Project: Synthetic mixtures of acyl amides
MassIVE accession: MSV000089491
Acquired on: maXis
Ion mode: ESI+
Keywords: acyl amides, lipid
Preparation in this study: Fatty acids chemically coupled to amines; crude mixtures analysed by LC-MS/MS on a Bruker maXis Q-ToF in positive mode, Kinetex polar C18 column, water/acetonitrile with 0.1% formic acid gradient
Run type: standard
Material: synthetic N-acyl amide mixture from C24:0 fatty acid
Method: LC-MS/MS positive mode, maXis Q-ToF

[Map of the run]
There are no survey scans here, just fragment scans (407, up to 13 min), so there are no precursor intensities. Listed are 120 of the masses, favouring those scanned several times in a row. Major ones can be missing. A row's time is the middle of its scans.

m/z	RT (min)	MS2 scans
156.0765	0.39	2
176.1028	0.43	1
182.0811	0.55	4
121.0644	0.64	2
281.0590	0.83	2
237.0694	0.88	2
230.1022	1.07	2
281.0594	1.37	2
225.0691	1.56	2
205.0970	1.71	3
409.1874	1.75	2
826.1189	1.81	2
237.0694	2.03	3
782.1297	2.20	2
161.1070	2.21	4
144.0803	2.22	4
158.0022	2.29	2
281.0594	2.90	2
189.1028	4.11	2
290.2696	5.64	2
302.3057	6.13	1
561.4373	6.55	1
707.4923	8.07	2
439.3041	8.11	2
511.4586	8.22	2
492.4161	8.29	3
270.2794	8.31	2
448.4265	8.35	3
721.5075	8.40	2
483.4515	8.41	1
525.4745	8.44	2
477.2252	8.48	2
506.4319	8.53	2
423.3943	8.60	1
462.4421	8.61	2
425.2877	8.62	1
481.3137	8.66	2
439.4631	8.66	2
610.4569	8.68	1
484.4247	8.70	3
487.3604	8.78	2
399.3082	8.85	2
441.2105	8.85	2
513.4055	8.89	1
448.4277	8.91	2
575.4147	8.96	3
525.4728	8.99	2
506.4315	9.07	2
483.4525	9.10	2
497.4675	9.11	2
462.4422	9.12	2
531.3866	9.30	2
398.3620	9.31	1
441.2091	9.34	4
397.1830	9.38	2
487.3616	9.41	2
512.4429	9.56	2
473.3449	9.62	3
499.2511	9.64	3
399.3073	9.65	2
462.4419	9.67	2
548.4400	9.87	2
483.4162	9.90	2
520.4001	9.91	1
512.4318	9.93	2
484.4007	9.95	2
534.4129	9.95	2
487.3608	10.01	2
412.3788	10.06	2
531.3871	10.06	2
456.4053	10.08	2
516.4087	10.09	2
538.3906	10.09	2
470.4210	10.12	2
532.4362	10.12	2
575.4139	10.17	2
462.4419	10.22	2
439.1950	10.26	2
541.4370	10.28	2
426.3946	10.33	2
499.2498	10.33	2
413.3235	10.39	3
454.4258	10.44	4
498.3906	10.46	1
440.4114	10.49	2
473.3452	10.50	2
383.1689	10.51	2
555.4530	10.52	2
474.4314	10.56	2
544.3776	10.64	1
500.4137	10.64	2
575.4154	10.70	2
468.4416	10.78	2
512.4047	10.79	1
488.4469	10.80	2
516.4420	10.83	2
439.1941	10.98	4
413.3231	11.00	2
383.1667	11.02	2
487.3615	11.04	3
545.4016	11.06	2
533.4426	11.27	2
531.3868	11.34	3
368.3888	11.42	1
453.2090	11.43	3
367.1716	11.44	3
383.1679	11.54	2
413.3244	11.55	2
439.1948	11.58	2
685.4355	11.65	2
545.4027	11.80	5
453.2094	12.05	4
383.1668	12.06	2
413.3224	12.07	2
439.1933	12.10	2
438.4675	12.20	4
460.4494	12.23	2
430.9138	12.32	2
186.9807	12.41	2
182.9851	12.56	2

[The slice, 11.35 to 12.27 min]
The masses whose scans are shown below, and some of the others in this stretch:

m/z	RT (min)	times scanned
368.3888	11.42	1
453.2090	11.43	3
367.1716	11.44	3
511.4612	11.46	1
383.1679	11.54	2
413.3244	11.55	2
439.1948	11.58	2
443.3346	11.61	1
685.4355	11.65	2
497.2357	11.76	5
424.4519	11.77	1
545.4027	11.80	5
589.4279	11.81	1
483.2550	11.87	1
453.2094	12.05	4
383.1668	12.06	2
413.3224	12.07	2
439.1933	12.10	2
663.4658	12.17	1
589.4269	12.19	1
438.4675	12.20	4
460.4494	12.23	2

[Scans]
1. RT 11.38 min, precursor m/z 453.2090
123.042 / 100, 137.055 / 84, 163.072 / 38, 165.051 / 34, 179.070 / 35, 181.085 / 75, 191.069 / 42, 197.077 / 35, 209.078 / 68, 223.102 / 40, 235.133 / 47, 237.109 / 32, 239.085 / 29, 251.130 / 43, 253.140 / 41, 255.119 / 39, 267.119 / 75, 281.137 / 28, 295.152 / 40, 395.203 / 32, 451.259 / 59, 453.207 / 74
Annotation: Best ion formula, uncertain: C21H34NaO9+. A better scan would help confirm this.
Peak assignments: 163.072 C8H12NaO2+ | 165.051 C7H10NaO3+ | 179.070 C10H11O3+ | 191.069 C11H11O3+ | 235.133 C14H19O3+ | 239.085 C19H11+ | 253.140 C12H22NaO4+ | 255.119 C11H20NaO5+ (C10H14O4 lost) | 267.119 C12H20NaO5+ (C9H14O4 lost) | 281.137 C15H21O5+ (C6H13NaO4 lost) | 453.207 C21H34NaO9+ (precursor)

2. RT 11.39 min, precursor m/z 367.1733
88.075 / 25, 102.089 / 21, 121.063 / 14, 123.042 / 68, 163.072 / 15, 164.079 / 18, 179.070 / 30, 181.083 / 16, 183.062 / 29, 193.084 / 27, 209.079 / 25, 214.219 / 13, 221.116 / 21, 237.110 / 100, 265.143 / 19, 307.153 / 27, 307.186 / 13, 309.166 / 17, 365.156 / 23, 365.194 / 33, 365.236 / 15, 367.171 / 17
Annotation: Best ion formula, uncertain: C17H28NaO7+. This spectrum alone may not be enough to confirm it.
Peak assignments: 163.072 C8H12NaO2+ | 179.070 C10H11O3+ | 183.062 C7H12NaO4+ (C10H16O3 lost) | 221.116 C13H17O3+ | 265.143 C15H21O4+ | 307.153 C17H23O5+ | 309.166 C15H26NaO5+ (C2H2O2 lost) | 367.171 C17H28NaO7+ (precursor)

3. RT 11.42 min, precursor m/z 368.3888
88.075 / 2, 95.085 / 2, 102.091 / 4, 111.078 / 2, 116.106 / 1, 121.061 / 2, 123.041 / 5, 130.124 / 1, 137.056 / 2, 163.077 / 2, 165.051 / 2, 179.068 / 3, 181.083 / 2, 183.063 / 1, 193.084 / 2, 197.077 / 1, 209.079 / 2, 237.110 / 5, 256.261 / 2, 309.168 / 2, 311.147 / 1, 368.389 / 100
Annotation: Best ion formula, uncertain: C24H50NO+. This spectrum alone may not be enough to confirm it.

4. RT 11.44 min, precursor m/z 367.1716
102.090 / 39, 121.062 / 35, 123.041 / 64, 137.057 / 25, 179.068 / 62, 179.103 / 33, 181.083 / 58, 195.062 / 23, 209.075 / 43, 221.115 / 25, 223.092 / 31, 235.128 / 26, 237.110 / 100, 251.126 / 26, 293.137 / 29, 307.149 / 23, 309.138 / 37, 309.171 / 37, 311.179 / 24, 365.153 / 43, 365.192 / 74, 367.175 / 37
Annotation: Best ion formula, uncertain: C19H23N6S+. Much of the strong signal is not assigned to this ion.

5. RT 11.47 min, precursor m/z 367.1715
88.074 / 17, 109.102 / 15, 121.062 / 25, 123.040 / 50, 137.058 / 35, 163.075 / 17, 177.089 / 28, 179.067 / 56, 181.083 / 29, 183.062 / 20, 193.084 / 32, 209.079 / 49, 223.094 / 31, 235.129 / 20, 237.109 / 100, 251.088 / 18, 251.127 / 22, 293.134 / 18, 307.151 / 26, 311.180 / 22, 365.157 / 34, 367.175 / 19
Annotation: Best ion formula, uncertain: C19H23N6S+. A better scan would help confirm this. Much of the strong signal is not assigned to this ion.

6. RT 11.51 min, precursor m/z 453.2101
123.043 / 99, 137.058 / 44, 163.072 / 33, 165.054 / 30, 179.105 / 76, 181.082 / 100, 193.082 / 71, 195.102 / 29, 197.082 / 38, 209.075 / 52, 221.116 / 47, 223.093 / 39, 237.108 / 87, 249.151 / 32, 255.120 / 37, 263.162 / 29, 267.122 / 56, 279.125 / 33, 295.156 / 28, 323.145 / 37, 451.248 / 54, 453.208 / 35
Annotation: Best ion formula, uncertain: C21H34NaO9+.
Peak assignments: 163.072 C8H12NaO2+ | 165.054 C9H9O3+ | 179.105 C11H15O2+ | 193.082 C9H14NaO3+ | 221.116 C13H17O3+ | 223.093 C10H16NaO4+ | 255.120 C11H20NaO5+ (C10H14O4 lost) | 263.162 C16H23O3+ (C5H11NaO6 lost) | 267.122 C14H19O5+ (C7H15NaO4 lost) | 323.145 C15H24NaO6+ (C6H10O3 lost) | 453.208 C21H34NaO9+ (precursor)

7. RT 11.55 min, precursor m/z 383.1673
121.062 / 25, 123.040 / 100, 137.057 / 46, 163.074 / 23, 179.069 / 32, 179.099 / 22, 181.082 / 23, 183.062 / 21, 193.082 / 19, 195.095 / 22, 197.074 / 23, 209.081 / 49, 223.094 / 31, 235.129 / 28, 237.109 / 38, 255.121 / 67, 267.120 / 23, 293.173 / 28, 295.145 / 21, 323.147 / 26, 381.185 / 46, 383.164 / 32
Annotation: Best ion formula, uncertain: C17H28NaO8+.
Peak assignments: 121.062 C6H10NaO+ | 137.057 C6H10NaO2+ | 179.069 C10H11O3+ | 183.062 C7H12NaO4+ | 193.082 C9H14NaO3+ (C8H14O5 lost) | 223.094 C10H16NaO4+ (C7H12O4 lost) | 235.129 C12H20NaO3+ (C5H8O5 lost) | 255.121 C13H19O5+ (C4H9NaO3 lost) | 267.120 C12H20NaO5+ (C5H8O3 lost) | 383.164 C17H28NaO8+ (precursor)

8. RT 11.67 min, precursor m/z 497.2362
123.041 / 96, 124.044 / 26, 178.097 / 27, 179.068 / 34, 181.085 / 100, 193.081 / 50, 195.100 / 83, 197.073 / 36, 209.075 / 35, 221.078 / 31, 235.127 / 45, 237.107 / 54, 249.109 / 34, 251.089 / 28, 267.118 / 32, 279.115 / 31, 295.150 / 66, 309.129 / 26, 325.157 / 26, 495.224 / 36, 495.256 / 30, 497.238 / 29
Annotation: Composition C23H38NaO10+; not identified further. A better scan would help confirm this.

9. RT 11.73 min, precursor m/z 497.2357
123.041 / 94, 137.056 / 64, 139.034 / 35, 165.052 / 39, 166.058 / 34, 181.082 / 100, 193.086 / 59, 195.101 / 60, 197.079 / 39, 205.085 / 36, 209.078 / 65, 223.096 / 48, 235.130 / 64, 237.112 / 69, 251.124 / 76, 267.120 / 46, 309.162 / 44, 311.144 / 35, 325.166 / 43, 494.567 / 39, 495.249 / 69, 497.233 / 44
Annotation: Best ion formula, uncertain: C23H38NaO10+.
Peak assignments: 137.056 C6H10NaO2+ | 165.052 C7H10NaO3+ | 193.086 C11H13O3+ | 195.101 C11H15O3+ | 197.079 C10H13O4+ | 205.085 C12H13O3+ | 223.096 C12H15O4+ | 235.130 C12H20NaO3+ | 251.124 C12H20NaO4+ | 267.120 C12H20NaO5+ | 497.233 C23H38NaO10+ (precursor)

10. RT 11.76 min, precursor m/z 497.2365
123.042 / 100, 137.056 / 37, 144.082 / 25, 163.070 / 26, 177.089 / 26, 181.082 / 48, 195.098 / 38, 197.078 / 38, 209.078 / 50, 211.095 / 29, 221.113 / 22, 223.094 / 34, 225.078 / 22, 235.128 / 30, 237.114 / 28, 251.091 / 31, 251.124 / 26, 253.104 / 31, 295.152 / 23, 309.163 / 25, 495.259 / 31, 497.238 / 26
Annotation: Ion C23H38NaO10+, likely [M+Na]+ of C23H38O10; structure open. A better scan would help confirm this.
Peak assignments: 137.056 C6H10NaO2+ | 177.089 C11H13O2+ | 195.098 C9H16NaO3+ | 197.078 C8H14NaO4+ | 221.113 C11H18NaO3+ | 223.094 C10H16NaO4+ | 251.091 C13H15O5+ | 251.124 C12H20NaO4+ | 253.104 C11H18NaO5+ | 497.238 C23H38NaO10+ (precursor)

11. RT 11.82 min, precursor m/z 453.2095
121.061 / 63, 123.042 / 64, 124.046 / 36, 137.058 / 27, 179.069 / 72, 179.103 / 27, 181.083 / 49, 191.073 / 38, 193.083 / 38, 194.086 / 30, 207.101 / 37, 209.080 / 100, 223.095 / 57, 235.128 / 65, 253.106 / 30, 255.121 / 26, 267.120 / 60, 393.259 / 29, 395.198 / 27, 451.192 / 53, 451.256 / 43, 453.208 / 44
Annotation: Best ion formula, uncertain: C21H34NaO9+.
Peak assignments: 121.061 C6H10NaO+ | 137.058 C6H10NaO2+ | 179.069 C10H11O3+ | 179.103 C9H16NaO2+ | 193.083 C9H14NaO3+ | 207.101 C12H15O3+ | 223.095 C12H15O4+ | 253.106 C13H17O5+ | 255.121 C13H19O5+ (C8H15NaO4 lost) | 267.120 C12H20NaO5+ (C9H14O4 lost) | 453.208 C21H34NaO9+ (precursor)

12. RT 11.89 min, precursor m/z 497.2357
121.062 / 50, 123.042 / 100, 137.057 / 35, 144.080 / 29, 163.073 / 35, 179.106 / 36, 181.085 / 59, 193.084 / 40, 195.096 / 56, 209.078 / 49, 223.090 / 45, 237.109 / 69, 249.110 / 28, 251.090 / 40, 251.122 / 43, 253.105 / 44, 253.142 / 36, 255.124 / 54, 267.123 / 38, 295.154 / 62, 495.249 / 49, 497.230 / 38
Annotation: Ion C23H38NaO10+, likely [M+Na]+ of C23H38O10; structure open. A better scan would help confirm this.
Peak assignments: 121.062 C6H10NaO+ | 137.057 C6H10NaO2+ | 163.073 C8H12NaO2+ | 179.106 C11H15O2+ | 193.084 C9H14NaO3+ | 249.110 C14H17O4+ | 251.090 C13H15O5+ | 253.105 C11H18NaO5+ | 253.142 C14H21O4+ | 295.154 C16H23O5+ | 497.230 C23H38NaO10+ (precursor)

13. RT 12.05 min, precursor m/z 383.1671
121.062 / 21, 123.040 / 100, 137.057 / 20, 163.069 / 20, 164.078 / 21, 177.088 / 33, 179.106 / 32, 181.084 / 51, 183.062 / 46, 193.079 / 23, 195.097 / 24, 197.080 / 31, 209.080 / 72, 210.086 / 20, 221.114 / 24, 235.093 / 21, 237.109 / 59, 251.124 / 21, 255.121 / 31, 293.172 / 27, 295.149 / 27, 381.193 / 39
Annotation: Ion C17H28NaO8+, likely [M+Na]+ of C17H28O8; structure open.
Peak assignments: 121.062 C6H10NaO+ | 137.057 C6H10NaO2+ | 177.088 C9H14NaO2+ | 179.106 C11H15O2+ | 183.062 C7H12NaO4+ | 197.080 C10H13O4+ (C7H15NaO4 lost) | 221.114 C11H18NaO3+ (C6H10O5 lost) | 235.093 C11H16NaO4+ (C6H12O4 lost) | 251.124 C12H20NaO4+ (C5H8O4 lost) | 255.121 C13H19O5+ (C4H9NaO3 lost) | 293.172 C15H26NaO4+ (C2H2O4 lost)

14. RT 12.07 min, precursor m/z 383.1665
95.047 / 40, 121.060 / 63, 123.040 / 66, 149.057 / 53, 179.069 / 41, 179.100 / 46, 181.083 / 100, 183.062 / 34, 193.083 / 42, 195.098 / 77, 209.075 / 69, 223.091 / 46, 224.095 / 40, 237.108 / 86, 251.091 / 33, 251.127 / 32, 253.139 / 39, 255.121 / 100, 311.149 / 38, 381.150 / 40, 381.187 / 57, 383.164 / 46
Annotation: Best ion formula, uncertain: C17H28NaO8+.
Peak assignments: 95.047 C4H8NaO+ | 149.057 C7H10NaO2+ | 183.062 C7H12NaO4+ | 193.083 C9H14NaO3+ (C8H14O5 lost) | 195.098 C9H16NaO3+ (C8H12O5 lost) | 251.127 C14H19O4+ | 253.139 C12H22NaO4+ (C5H6O4 lost) | 255.121 C13H19O5+ (C4H9NaO3 lost) | 311.149 C16H23O6+ | 383.164 C17H28NaO8+ (precursor)

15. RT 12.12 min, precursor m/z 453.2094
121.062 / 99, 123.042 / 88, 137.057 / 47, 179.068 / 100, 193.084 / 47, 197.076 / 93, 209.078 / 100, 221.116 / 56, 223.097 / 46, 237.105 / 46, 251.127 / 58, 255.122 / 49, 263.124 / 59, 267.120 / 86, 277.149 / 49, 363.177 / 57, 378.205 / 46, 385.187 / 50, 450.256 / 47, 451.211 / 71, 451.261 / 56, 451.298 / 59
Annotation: Best ion formula, uncertain: C21H34NaO9+.
Peak assignments: 121.062 C6H10NaO+ | 137.057 C6H10NaO2+ | 179.068 C8H12NaO3+ | 193.084 C9H14NaO3+ | 221.116 C13H17O3+ | 251.127 C14H19O4+ | 255.122 C13H19O5+ (C8H15NaO4 lost) | 263.124 C13H20NaO4+ (C8H14O5 lost) | 267.120 C12H20NaO5+ (C9H14O4 lost)

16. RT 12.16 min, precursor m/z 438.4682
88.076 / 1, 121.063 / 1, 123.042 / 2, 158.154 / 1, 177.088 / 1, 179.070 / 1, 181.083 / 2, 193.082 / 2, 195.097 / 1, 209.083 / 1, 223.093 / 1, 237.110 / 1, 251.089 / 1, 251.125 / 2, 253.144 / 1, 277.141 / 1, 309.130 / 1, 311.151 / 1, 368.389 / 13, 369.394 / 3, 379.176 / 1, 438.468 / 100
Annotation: Tentatively N-pentyltetracosanamide, CCCCCCCCCCCCCCCCCCCCCCCC(=O)NCCCCC or a related isomer (C29H59NO, [M+H]+).
Peak assignments: 88.076 C4H10NO+ | 158.154 C9H20NO+ | 368.389 C24H50NO+ (C5H10 lost) | 438.468 C29H60NO+ (precursor)
Candidates for C29H59NO [M+H]+, with the chance of each: N-pentyltetracosanamide, CCCCCCCCCCCCCCCCCCCCCCCC(=O)NCCCCC: 23% | CCCCCCCCCCCCCCCCCCCCCCCC(=O)NCCC(C)C (in silico): 3% | other: 74%

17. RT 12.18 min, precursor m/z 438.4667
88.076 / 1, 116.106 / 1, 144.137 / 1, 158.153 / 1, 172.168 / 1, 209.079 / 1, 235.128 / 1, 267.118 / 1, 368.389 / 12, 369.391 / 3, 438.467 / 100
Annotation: Tentatively N-pentyltetracosanamide, CCCCCCCCCCCCCCCCCCCCCCCC(=O)NCCCCC or a related isomer (C29H59NO, [M+H]+). A better scan would help confirm this.
Peak assignments: 88.076 C4H10NO+ | 116.106 C6H14NO+ | 158.153 C9H20NO+ | 172.168 C10H22NO+ | 368.389 C24H50NO+ (C5H10 lost) | 438.467 C29H60NO+ (precursor)
Candidates for C29H59NO [M+H]+, with the chance of each: N-pentyltetracosanamide, CCCCCCCCCCCCCCCCCCCCCCCC(=O)NCCCCC: 30% | other: 70%

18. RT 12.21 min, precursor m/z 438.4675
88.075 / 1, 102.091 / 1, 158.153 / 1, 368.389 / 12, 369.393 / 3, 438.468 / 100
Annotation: Tentatively N-pentyltetracosanamide, CCCCCCCCCCCCCCCCCCCCCCCC(=O)NCCCCC or a related isomer (C29H59NO, [M+H]+). A better scan would help confirm this.
Peak assignments: 88.075 C4H10NO+ | 102.091 C5H12NO+ | 158.153 C9H20NO+ | 368.389 C24H50NO+ (C5H10 lost) | 438.468 C29H60NO+ (precursor)
Candidates for C29H59NO [M+H]+, with the chance of each: N-pentyltetracosanamide, CCCCCCCCCCCCCCCCCCCCCCCC(=O)NCCCCC: 30% | other: 70%

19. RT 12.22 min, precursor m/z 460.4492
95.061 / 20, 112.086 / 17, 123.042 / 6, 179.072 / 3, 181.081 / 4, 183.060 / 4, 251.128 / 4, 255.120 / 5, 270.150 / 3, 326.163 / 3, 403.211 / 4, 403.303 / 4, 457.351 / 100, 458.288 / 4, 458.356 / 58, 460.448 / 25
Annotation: Comes out with scan 16, and together they fit one molecule, C29H59NO, as [M+H]+ there and [M+Na]+ here. The ion is then C29H59NNaO+.

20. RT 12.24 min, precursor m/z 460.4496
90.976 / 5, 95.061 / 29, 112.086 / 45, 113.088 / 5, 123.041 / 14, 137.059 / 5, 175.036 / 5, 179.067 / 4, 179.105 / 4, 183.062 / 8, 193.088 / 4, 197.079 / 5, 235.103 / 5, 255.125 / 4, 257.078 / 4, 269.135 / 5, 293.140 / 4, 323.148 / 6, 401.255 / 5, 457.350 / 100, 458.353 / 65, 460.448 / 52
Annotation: Appears at about the same time as scan 16, and together they fit one molecule, C29H59NO, as [M+H]+ there and [M+Na]+ here. So this ion is probably C29H59NNaO+.

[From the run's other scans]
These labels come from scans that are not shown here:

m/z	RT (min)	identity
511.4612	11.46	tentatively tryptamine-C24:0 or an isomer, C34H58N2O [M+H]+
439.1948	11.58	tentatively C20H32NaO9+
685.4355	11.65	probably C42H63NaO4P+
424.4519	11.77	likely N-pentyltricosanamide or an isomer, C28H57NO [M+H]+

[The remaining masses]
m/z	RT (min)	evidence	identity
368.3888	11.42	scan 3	tentatively C24H50NO+
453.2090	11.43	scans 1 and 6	tentatively C21H34NaO9+
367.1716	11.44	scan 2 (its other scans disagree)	tentatively C17H28NaO7+
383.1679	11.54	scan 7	tentatively C17H28NaO8+
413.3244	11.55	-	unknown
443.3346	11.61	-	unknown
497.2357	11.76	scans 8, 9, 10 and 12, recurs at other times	probably C23H38O10 [M+Na]+ (perhaps background, or a peak's tail)
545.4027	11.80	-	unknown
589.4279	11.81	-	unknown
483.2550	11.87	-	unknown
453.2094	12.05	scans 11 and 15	tentatively C21H34NaO9+
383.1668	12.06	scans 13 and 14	probably C17H28O8 [M+Na]+
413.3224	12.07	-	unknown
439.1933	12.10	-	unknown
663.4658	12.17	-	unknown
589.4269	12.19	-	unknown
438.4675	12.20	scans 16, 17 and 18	tentatively N-pentyltetracosanamide or an isomer, C29H59NO [M+H]+
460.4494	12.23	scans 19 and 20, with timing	probably [M+Na]+ of the molecule that gives 438.4675 (tentatively N-pentyltetracosanamide or an isomer)

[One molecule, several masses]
- At 12.20 min, 2 masses probably come from one molecule, tentatively N-pentyltetracosanamide or an isomer (C29H59NO): 438.4675 [M+H]+ and 460.4494 [M+Na]+.